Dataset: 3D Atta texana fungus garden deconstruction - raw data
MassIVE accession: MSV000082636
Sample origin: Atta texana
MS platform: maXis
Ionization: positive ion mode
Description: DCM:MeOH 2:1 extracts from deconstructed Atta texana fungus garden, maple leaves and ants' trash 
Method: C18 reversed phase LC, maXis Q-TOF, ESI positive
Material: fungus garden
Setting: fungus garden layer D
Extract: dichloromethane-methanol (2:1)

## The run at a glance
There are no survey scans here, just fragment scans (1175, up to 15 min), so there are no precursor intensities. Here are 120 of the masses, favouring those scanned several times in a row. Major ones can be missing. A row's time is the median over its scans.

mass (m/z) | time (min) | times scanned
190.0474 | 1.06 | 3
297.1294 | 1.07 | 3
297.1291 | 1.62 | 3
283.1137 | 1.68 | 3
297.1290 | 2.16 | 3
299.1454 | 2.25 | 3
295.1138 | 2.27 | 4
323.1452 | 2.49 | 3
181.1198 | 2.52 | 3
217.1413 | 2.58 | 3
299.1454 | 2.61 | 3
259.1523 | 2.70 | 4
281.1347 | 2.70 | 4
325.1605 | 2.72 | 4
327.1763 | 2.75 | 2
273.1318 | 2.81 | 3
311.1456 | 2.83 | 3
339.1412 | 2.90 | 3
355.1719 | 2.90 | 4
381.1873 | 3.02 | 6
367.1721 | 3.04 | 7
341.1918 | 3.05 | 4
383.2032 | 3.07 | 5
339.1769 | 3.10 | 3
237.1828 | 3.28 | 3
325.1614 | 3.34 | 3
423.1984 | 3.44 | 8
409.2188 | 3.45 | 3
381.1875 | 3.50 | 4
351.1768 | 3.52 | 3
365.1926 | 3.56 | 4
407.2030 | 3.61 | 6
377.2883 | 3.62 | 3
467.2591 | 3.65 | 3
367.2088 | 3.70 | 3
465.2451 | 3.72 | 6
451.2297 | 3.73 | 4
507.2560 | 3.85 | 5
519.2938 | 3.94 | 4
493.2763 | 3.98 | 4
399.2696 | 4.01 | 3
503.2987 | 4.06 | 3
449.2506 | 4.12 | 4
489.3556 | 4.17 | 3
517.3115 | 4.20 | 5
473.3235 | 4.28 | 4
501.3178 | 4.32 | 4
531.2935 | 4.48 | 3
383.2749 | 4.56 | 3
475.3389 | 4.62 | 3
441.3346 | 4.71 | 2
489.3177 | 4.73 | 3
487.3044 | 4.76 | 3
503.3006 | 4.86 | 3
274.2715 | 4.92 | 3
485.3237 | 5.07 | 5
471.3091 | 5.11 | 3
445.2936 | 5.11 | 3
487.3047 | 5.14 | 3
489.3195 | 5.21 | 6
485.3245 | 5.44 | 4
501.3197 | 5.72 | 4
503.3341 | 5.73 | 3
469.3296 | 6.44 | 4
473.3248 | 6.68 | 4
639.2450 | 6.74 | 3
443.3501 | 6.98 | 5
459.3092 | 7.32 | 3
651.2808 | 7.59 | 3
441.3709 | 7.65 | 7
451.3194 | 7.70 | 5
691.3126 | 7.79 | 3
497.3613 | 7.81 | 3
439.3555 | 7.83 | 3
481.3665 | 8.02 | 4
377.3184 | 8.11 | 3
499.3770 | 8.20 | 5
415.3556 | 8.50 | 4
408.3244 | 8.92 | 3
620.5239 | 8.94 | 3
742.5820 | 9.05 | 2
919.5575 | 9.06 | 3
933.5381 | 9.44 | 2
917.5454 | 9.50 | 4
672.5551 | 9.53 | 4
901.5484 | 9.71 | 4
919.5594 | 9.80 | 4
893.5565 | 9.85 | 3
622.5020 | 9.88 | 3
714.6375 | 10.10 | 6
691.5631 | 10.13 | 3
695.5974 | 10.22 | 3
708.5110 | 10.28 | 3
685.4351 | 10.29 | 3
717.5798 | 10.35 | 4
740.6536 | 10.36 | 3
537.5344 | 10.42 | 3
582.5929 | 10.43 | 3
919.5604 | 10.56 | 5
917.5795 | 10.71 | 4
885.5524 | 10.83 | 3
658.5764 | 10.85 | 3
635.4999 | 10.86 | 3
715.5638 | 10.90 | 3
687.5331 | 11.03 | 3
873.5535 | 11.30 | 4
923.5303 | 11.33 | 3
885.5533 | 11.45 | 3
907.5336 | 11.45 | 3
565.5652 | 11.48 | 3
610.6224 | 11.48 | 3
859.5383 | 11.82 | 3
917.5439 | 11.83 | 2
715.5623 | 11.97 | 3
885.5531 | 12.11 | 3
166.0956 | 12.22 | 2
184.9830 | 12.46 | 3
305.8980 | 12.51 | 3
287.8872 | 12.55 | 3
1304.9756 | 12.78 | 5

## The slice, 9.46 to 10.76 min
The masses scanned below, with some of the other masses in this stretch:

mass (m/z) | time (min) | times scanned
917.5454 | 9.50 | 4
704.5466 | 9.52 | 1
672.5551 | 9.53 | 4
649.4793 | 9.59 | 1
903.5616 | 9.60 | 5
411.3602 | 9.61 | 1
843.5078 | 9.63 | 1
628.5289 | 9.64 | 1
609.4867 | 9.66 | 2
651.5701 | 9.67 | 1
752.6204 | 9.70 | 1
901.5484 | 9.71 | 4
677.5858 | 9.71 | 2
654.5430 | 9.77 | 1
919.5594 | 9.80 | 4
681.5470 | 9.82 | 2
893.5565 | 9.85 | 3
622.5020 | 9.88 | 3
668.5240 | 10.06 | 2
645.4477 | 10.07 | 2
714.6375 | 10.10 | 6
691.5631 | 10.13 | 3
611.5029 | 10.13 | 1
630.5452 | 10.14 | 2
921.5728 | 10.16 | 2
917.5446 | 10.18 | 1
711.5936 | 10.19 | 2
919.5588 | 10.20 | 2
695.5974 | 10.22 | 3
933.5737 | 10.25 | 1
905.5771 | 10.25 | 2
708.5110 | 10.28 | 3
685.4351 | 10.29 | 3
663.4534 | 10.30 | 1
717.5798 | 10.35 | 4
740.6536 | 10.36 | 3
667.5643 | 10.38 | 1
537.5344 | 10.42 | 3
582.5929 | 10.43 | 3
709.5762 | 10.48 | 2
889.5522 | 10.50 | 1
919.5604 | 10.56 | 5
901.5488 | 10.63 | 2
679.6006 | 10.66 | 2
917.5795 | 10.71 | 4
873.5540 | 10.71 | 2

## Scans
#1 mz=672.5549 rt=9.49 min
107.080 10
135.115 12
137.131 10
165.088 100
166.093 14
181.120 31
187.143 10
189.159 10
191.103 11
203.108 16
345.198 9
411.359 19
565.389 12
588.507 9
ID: Tentative composition C42H74NO5+. This scan alone may not settle the call. Some main peaks are unassigned, so the spectrum may be mixed.

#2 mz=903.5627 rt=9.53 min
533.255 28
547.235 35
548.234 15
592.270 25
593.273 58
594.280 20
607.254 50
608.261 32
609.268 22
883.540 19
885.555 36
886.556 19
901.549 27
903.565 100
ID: Likely formula C55H74N4O7 ([M+H]+, ion C55H75N4O7+). (p = 0.80). Class: Tetrapyrroles and derivatives.
Peak formulas, by exact mass: m/z 547.235 C33H31N4O4+; m/z 592.270 C37H38NO6+; m/z 593.273 C35H37N4O5+; m/z 607.254 C35H35N4O6+; m/z 608.261 C37H38NO7+; m/z 609.268 C35H37N4O6+; m/z 885.555 C55H73N4O6+ loss of H2O; m/z 886.556 C55H74N4O6+•; m/z 903.565 precursor

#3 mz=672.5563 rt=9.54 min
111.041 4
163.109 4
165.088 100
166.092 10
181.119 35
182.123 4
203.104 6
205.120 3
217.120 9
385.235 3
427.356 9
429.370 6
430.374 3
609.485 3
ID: Tentative composition C42H74NO5+. This scan alone may not settle the call. Some main peaks are unassigned, so the spectrum may be mixed.

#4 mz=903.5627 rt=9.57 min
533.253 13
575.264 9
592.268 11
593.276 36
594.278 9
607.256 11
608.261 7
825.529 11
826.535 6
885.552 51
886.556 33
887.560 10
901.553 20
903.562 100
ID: Likely formula C55H74N4O7 ([M+H]+, ion C55H75N4O7+). (p = 0.80). Class: Tetrapyrroles and derivatives.
Peak formulas, by exact mass: m/z 575.264 C35H35N4O4+; m/z 592.268 C37H38NO6+; m/z 593.276 C35H37N4O5+; m/z 607.256 C35H35N4O6+; m/z 608.261 C37H38NO7+; m/z 825.529 C53H69N4O4+ loss of C2H6O3; m/z 826.535 C50H72N3O7+ loss of C5H3N; m/z 885.552 C55H73N4O6+ loss of H2O; m/z 886.556 C55H74N4O6+•; m/z 903.562 precursor

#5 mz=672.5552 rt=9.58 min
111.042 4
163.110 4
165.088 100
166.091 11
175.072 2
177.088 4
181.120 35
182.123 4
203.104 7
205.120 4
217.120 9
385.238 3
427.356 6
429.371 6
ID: Tentative composition C42H74NO5+. This scan alone may not settle the call. Some main peaks are unassigned, so the spectrum may be mixed.

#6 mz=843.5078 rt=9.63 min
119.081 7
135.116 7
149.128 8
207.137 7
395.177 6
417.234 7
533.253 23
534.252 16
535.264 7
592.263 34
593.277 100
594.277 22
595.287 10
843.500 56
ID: Small ions: 149.128 C6H17N2O2+, 119.081 C4H11N2O2+. No confident formula. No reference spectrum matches.

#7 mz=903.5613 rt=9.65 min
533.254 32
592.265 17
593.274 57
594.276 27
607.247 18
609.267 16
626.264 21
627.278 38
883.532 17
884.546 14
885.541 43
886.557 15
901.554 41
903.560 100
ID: Likely formula C55H74N4O7 ([M+H]+, ion C55H75N4O7+). (p = 0.76).
Peak formulas, by exact mass: m/z 592.265 C35H36N4O5+•; m/z 593.274 C35H37N4O5+; m/z 627.278 C35H39N4O7+; m/z 884.546 C55H72N4O6+•; m/z 886.557 C55H74N4O6+•

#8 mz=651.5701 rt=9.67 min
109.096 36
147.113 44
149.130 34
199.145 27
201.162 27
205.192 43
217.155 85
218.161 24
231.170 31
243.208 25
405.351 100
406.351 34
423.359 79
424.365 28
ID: Tentative composition C44H75O3+. Some main peaks are unassigned, so the spectrum may be mixed.

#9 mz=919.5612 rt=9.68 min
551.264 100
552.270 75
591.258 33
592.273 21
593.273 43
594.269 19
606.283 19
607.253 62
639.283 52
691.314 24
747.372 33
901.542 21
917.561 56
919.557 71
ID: Tentative composition C55H75N4O8+. This scan alone may not settle the call. (p = 0.74).
Peak formulas, by exact mass: m/z 552.270 C30H38N3O7+; m/z 591.258 C35H35N4O5+; m/z 607.253 C35H35N4O6+; m/z 639.283 C36H39N4O7+; m/z 691.314 C40H43N4O7+; m/z 747.372 C44H51N4O7+ loss of C11H24O; m/z 919.557 precursor

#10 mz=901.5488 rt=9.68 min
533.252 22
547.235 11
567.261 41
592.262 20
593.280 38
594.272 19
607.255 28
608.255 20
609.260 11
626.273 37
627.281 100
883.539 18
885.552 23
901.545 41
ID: Tentative composition C55H73N4O7+. This scan alone may not settle the call. (p = 0.82).
Peak formulas, by exact mass: m/z 547.235 C33H31N4O4+; m/z 594.272 C36H38N2O6+•; m/z 607.255 C35H35N4O6+; m/z 609.260 C36H37N2O7+; m/z 626.273 C35H38N4O7+•; m/z 627.281 C35H39N4O7+; m/z 883.539 C55H71N4O6+ loss of H2O; m/z 901.545 precursor

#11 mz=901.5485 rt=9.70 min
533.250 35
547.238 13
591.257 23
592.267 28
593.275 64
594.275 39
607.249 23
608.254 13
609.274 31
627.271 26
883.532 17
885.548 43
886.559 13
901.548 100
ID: Tentative composition C55H73N4O7+. This scan alone may not settle the call. (p = 0.81).
Peak formulas, by exact mass: m/z 533.250 C30H35N3O6+•; m/z 591.257 C35H35N4O5+; m/z 592.267 C37H38NO6+; m/z 593.275 C35H37N4O5+; m/z 594.275 C41H38O4+•; m/z 608.254 C36H36N2O7+•; m/z 609.274 C37H39NO7+•; m/z 627.271 C41H39O6+; m/z 883.532 C55H71N4O6+ loss of H2O; m/z 901.548 precursor

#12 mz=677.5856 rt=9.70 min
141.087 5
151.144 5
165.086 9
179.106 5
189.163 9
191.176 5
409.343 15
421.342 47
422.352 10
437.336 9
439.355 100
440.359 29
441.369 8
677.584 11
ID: Tentative composition C46H77O3+.

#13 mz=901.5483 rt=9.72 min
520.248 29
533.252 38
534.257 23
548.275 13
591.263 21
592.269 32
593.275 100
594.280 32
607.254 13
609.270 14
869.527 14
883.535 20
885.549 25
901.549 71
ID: Tentative composition C55H73N4O7+. This scan alone may not settle the call. (p = 0.82).
Peak formulas, by exact mass: m/z 520.248 C34H34NO4+; m/z 534.257 C30H36N3O6+; m/z 548.275 C31H38N3O6+; m/z 591.263 C37H37NO6+•; m/z 592.269 C37H38NO6+; m/z 593.275 C35H37N4O5+; m/z 607.254 C35H35N4O6+; m/z 609.270 C35H37N4O6+; m/z 883.535 C55H71N4O6+ loss of H2O; m/z 901.549 precursor

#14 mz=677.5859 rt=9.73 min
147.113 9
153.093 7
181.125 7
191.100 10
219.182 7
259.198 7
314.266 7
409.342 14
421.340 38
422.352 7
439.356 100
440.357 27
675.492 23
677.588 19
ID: Tentative composition C46H77O3+.

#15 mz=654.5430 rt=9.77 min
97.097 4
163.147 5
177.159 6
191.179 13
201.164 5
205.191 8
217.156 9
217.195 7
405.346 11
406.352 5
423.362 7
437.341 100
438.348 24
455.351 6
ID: Tentative composition C42H72NO4+. This scan alone may not settle the call. (p = 0.76).
Peak formulas, by exact mass: m/z 191.179 C14H23+; m/z 201.164 C15H21+; m/z 217.195 C16H25+; m/z 423.362 C30H47O+; m/z 437.341 C30H45O2+; m/z 438.348 C30H46O2+•; m/z 455.351 C30H47O3+ loss of C12H25NO

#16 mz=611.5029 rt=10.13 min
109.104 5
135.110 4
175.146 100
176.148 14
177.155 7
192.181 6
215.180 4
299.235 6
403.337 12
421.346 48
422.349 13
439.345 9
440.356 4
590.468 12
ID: Composition C40H67O4+; not identified further. This scan alone may not settle the call. Some main peaks are unassigned, so the spectrum may be mixed.

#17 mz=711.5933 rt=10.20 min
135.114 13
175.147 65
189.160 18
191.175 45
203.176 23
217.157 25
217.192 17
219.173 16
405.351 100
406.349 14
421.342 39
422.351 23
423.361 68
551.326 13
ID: Composition C46H79O5+; not identified further. This scan alone may not settle the call.

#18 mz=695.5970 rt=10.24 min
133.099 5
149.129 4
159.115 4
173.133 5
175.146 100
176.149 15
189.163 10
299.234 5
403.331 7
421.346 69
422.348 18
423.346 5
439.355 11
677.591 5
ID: Composition C46H79O4+; not identified further. This scan alone may not settle the call. Some main peaks are unassigned, so the spectrum may be mixed.

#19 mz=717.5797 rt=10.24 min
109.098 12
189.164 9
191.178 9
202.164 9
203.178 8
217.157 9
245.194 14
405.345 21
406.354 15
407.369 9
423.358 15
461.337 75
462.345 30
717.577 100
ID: Tentative composition C46H78NaO4+. Another ion of the same compound would help confirm this. (p = 0.84).
Peak formulas, by exact mass: m/z 189.164 C14H21+; m/z 203.178 C15H23+; m/z 217.157 C13H22NaO+; m/z 423.358 C28H48NaO+; m/z 461.337 C30H46NaO2+; m/z 462.345 C30H47NaO2+•; m/z 717.577 precursor

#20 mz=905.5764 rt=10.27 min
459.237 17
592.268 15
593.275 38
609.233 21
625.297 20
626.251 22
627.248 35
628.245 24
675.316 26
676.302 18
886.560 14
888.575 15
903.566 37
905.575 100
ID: Tentative composition C55H77N4O7+. Another ion of the same compound would help confirm this. (p = 0.75).
Peak formulas, by exact mass: m/z 592.268 C37H38NO6+; m/z 593.275 C35H37N4O5+; m/z 609.233 C34H33N4O7+; m/z 675.316 C42H45NO7+•; m/z 886.560 C55H74N4O6+•; m/z 888.575 C55H76N4O6+•; m/z 905.575 precursor

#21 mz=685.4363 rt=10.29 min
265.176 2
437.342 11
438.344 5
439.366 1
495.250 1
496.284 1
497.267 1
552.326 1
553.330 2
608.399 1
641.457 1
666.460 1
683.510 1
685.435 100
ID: Tentative composition C42H63NaO4P+. Another ion of the same compound would help confirm this.

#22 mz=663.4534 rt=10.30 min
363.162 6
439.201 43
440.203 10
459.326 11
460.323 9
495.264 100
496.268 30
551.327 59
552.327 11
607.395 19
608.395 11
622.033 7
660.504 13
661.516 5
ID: Likely Tris(2,4-di-tert-butylphenyl)phosphate, CC(C)(C)c1ccc(OP(=O)(Oc2ccc(C(C)(C)C)cc2C(C)(C)C)Oc2ccc(C(C)(C)C)cc2C(C)(C)C)c(C(C)(C)C)c1 (C42H63O4P, [M+H]+). (p = 0.80). Class: Organic phosphoric acids and derivatives.
Structure candidates for C42H63O4P [M+H]+, most likely first: Tris(2,4-di-tert-butylphenyl)phosphate, CC(C)(C)c1ccc(OP(=O)(Oc2ccc(C(C)(C)C)cc2C(C)(C)C)Oc2ccc(C(C)(C)C)cc2C(C)(C)C)c(C(C)(C)C)c1 (0.80); none of these (0.20)
Peak formulas, by exact mass: m/z 439.201 C26H32O4P+; m/z 495.264 C30H40O4P+ loss of C12H24; m/z 551.327 C34H48O4P+ loss of C8H16; m/z 608.395 C38H57O4P+•

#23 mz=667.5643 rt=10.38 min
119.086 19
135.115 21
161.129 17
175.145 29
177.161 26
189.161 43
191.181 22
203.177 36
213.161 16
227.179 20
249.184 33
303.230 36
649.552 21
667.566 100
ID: Tentative composition C44H75O4+. This scan alone may not settle the call. Some main peaks are unassigned, so the spectrum may be mixed.

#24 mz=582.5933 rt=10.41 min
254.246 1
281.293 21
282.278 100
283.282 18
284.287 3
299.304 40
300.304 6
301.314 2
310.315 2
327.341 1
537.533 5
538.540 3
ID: Likely N-[2-(hexadecanoylamino)ethyl]octadecanamide, CCCCCCCCCCCCCCCCCC(=O)NCCNC(=O)CCCCCCCCCCCCCCC or a close isomer (C36H72N2O2, [M+NH4]+). (p = 0.71).
Peak formulas, by exact mass: m/z 281.293 C18H37N2+; m/z 282.278 C18H36NO+; m/z 299.304 C18H39N2O+; m/z 537.533 C34H69N2O2+ loss of C2H7N

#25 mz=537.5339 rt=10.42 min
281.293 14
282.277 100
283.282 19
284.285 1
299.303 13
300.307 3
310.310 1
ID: Composition C34H69N2O2+; not identified further. This scan alone may not settle the call.

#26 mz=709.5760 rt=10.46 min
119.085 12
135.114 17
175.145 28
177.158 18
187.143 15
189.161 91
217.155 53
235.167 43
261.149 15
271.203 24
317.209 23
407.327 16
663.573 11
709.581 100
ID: Precursor loses CH2O2 to 663.573. Small ions: 119.085 C9H11+. No confident formula. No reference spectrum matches.

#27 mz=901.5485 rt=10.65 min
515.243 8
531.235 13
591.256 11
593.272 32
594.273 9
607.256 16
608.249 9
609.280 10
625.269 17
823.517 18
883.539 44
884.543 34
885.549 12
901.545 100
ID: Tentative composition C55H73N4O7+. This scan alone may not settle the call. (p = 0.69).
Peak formulas, by exact mass: m/z 531.235 C32H35O7+; m/z 593.272 C35H37N4O5+; m/z 607.256 C35H35N4O6+; m/z 608.249 C36H36N2O7+•; m/z 609.280 C36H39N3O6+•; m/z 823.517 C53H67N4O4+ loss of C2H6O3; m/z 883.539 C55H71N4O6+ loss of H2O; m/z 884.543 C55H72N4O6+•; m/z 901.545 precursor

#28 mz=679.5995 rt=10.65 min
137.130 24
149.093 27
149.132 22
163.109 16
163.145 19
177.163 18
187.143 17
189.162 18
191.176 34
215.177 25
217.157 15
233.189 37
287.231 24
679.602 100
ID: Tentative composition C46H79O3+. This scan alone may not settle the call. Some main peaks are unassigned, so the spectrum may be mixed.

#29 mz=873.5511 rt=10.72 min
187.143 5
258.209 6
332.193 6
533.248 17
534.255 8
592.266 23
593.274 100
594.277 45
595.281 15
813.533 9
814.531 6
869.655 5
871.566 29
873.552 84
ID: Reads as siloxane background ion. This scan alone may not settle the call. (p = 0.93)

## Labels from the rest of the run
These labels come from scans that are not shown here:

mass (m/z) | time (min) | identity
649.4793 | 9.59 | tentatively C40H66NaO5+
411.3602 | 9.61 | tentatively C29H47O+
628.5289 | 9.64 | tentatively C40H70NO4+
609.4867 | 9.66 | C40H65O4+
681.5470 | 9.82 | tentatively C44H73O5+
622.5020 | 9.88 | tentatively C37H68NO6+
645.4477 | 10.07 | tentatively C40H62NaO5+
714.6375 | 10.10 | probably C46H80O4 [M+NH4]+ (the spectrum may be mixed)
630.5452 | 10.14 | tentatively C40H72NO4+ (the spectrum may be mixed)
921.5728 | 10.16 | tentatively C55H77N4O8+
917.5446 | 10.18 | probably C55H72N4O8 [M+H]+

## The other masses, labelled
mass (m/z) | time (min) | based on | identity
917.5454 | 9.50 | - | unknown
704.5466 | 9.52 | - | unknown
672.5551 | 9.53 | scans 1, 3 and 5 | tentatively C42H74NO5+ (the spectrum may be mixed)
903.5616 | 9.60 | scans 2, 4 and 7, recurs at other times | probably C55H74N4O7 [M+H]+ (perhaps background, or a peak's tail)
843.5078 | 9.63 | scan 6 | unknown
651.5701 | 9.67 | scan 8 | tentatively C44H75O3+ (the spectrum may be mixed)
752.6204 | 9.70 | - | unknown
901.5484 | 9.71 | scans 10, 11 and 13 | tentatively C55H73N4O7+
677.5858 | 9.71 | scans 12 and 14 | tentatively C46H77O3+
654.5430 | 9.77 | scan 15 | tentatively C42H72NO4+
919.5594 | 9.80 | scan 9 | tentatively C55H75N4O8+
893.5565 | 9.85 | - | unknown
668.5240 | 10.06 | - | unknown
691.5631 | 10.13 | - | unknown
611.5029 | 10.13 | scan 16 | probably C40H67O4+ (the spectrum may be mixed)
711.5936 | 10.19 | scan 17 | probably C46H79O5+
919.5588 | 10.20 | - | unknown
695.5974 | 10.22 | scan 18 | probably C46H79O4+ (the spectrum may be mixed)
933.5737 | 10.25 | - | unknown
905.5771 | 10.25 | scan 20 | tentatively C55H77N4O7+
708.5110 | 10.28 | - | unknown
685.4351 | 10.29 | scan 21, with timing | probably [M+Na]+ of the molecule that gives 663.4534 (likely Tris(2,4-di-tert-butylphenyl)phosphate), usually a lab contaminant
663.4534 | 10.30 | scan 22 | likely Tris(2,4-di-tert-butylphenyl)phosphate, C42H63O4P [M+H]+, usually a lab contaminant
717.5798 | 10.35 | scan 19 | tentatively C46H78NaO4+
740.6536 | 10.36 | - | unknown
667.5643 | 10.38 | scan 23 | tentatively C44H75O4+ (the spectrum may be mixed)
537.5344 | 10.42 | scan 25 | probably C34H69N2O2+
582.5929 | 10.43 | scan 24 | likely N-[2-(hexadecanoylamino)ethyl]octadecanamide or an isomer, C36H72N2O2 [M+NH4]+, usually a lab contaminant
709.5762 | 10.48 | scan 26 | unknown
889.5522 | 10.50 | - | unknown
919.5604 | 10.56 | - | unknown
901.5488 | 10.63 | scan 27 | tentatively C55H73N4O7+
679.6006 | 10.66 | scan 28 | tentatively C46H79O3+ (the spectrum may be mixed)
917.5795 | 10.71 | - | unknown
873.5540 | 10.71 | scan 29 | probably a siloxane background ion

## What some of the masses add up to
- At 10.30 min, 2 masses probably come from one molecule, likely Tris(2,4-di-tert-butylphenyl)phosphate (C42H63O4P), usually a lab contaminant: 663.4534 [M+H]+ and 685.4351 [M+Na]+.